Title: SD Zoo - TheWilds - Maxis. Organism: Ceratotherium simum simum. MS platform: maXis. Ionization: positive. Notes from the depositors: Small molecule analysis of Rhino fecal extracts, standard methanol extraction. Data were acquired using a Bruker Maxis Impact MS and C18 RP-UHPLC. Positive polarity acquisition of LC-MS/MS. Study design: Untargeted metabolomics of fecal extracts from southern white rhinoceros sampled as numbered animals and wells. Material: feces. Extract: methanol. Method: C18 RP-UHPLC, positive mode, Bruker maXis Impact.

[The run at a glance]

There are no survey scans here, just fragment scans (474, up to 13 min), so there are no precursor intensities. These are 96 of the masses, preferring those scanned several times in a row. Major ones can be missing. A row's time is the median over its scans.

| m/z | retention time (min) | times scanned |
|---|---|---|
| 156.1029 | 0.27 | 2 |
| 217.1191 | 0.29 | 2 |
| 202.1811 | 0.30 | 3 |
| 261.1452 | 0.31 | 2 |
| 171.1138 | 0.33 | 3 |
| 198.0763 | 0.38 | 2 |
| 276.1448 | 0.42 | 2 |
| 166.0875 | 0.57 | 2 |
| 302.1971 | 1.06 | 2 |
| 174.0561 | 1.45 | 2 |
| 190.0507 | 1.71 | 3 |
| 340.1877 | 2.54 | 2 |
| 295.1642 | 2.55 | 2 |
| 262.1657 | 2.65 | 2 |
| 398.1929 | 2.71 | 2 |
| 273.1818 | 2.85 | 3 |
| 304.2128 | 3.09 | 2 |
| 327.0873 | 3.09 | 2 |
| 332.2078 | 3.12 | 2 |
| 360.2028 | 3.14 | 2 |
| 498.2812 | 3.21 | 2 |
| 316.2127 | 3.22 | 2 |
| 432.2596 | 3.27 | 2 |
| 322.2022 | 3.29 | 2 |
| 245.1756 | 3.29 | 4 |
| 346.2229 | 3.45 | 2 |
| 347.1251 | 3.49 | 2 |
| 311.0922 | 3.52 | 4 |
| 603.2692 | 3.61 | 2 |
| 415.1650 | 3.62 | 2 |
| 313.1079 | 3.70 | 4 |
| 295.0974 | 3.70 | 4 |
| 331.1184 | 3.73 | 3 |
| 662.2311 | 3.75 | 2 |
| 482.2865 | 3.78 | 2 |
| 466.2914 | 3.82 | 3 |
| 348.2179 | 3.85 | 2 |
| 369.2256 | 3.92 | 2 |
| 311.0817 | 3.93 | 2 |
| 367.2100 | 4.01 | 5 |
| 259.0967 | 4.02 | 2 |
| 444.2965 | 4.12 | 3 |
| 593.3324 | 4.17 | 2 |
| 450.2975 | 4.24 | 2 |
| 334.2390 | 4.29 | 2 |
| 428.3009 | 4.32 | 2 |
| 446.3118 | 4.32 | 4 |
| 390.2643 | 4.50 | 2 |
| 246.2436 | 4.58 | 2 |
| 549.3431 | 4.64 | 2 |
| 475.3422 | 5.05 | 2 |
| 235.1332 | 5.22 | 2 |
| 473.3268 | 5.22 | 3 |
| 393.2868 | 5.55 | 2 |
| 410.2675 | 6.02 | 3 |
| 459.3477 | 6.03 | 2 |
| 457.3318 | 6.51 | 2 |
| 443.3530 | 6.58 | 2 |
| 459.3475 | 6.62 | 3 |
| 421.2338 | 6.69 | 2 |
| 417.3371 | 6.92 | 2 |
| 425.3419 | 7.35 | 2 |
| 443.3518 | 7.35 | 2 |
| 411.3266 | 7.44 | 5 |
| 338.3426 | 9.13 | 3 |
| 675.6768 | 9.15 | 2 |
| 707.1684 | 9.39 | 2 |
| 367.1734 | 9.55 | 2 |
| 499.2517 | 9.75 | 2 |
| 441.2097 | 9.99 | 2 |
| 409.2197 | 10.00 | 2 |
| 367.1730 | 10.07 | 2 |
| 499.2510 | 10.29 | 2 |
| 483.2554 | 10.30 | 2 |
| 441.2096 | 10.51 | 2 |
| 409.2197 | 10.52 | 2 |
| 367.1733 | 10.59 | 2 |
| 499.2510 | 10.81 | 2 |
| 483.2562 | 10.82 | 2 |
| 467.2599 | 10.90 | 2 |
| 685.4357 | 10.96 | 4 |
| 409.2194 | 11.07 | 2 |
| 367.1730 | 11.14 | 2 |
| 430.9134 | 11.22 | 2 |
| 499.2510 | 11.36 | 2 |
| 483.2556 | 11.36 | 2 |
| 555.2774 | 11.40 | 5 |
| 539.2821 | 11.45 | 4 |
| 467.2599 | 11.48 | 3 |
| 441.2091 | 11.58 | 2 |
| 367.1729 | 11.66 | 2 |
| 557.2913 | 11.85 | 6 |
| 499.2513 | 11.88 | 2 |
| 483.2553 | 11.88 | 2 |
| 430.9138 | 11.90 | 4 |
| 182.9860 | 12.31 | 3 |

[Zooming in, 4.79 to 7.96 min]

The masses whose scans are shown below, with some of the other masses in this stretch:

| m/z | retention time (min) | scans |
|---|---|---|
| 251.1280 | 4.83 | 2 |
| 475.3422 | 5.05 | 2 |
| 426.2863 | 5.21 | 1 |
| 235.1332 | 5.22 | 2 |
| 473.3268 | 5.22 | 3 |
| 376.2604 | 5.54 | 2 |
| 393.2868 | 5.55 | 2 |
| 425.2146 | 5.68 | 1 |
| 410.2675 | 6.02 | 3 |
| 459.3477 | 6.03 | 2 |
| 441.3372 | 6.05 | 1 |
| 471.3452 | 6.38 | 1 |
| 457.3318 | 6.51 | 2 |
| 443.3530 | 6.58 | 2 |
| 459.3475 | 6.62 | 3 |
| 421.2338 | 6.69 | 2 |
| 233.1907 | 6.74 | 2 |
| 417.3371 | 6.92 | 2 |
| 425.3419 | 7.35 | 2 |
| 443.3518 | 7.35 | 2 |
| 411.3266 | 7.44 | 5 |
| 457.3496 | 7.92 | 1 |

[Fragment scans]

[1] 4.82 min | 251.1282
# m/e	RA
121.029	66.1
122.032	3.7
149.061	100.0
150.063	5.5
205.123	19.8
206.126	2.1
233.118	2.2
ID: Likely formula C14H18O4 ([M+H]+, ion C14H19O4+). (p = 0.98).
Fragment ions:
  121.029 = C7H5O2+
  149.061 = C9H9O2+
  205.123 = C13H17O2+ loss of CH2O2

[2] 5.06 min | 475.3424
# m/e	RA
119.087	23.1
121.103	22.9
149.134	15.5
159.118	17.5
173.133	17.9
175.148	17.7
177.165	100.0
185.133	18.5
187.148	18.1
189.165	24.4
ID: Likely formula C29H46O5 ([M+H]+, ion C29H47O5+). (p = 0.92).
Fragment ions:
  119.087 = C9H11+
  121.103 = C9H13+
  149.134 = C11H17+
  159.118 = C12H15+
  173.133 = C13H17+
  177.165 = C13H21+
  189.165 = C14H21+

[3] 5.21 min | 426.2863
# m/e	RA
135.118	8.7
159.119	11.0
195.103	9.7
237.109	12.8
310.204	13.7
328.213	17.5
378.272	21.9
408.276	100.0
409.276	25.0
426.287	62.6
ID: Likely formula C23H39NO6 ([M+H]+, ion C23H40NO6+). (p = 0.80).
Ranked candidates for C23H39NO6 [M+H]+:
  Prostaglandin E2 serinol amide, CCCCCC(O)C=CC1C(O)CC(=O)C1CC=CCCCC(=O)NC(CO)CO (0.43)
  not listed (0.57)
Fragment ions:
  135.118 = C10H15+
  195.103 = C11H15O3+
  310.204 = C17H28NO4+
  328.213 = C17H30NO5+ loss of C6H10O
  408.276 = C23H38NO5+ loss of H2O
  426.287 = C23H40NO6+ precursor

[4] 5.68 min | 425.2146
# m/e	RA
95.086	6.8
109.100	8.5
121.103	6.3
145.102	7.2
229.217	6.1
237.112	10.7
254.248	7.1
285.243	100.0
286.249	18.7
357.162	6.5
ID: Low-mass fragments fit 145.102 C11H13+, 121.103 C9H13+, 95.086 C7H11+.

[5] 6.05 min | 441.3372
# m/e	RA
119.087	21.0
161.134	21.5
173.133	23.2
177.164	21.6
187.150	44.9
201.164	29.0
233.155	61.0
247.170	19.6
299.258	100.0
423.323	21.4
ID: Composition C29H45O3+; not identified further. (p = 1.00).
Ranked candidates for C29H44O3 [M+H]+:
  Akebonic Acid, C=C1CCC2(C(=O)O)CCC3(C)C(=CCC4C5(C)CCC(O)C(C)(C)C5CCC43C)C2C1 (0.12)
  not listed (0.88)
Fragment ions:
  119.087 = C9H11+
  161.134 = C12H17+
  173.133 = C13H17+
  177.164 = C13H21+
  187.150 = C14H19+
  201.164 = C15H21+
  233.155 = C15H21O2+
  247.170 = C16H23O2+

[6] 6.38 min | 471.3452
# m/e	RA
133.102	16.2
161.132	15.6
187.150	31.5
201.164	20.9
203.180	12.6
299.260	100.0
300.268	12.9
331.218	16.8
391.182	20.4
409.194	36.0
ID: Ion formula probably C30H47O4+. This scan alone may not settle the call. (p = 0.73).
Fragment ions:
  133.102 = C10H13+
  187.150 = C14H19+
  299.260 = C18H35O3+

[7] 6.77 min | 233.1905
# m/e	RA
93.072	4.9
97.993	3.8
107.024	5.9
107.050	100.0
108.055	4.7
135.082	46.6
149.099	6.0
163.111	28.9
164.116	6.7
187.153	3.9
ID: Ion formula probably C16H25O+. The call may need more than this one scan. (p = 0.84).
Fragment ions:
  107.050 = C7H7O+

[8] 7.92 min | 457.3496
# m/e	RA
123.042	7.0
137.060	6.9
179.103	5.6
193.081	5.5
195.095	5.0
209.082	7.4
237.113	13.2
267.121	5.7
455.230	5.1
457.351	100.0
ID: Not annotated.

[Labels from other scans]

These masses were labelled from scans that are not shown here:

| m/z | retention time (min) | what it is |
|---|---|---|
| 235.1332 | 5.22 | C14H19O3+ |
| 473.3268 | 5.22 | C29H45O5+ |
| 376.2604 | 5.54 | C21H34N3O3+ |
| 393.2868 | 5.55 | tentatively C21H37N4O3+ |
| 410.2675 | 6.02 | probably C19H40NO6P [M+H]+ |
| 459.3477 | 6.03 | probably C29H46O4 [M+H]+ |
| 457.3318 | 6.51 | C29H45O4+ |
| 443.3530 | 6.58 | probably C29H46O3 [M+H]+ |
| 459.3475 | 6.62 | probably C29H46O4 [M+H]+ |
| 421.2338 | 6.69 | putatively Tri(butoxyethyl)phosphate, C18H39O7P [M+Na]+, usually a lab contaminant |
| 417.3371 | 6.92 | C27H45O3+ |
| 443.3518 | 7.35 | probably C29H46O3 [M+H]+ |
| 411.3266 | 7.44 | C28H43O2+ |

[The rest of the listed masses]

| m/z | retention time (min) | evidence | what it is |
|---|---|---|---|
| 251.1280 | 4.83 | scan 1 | probably C14H18O4 [M+H]+ |
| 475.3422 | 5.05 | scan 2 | probably C29H46O5 [M+H]+ |
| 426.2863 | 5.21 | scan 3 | probably C23H39NO6 [M+H]+ |
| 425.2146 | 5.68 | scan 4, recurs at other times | no label (perhaps background, or a peak's tail) |
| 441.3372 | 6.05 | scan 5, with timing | probably [M+H-H2O]+ of the molecule that gives 459.3477 (C29H46O4) |
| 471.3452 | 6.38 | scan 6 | tentatively C30H47O4+ |
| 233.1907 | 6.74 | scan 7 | tentatively C16H25O+ |
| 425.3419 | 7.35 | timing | probably [M+H-H2O]+ of the molecule that gives 443.3518 (C29H46O3) |
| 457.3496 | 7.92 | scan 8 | no label |

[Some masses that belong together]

- At 6.03 min, 2 masses probably come from one molecule, C29H46O4: 459.3477 [M+H]+ and 441.3372 [M+H-H2O]+.
- At 7.35 min, 2 masses probably come from one molecule, C29H46O3: 443.3518 [M+H]+ and 425.3419 [M+H-H2O]+.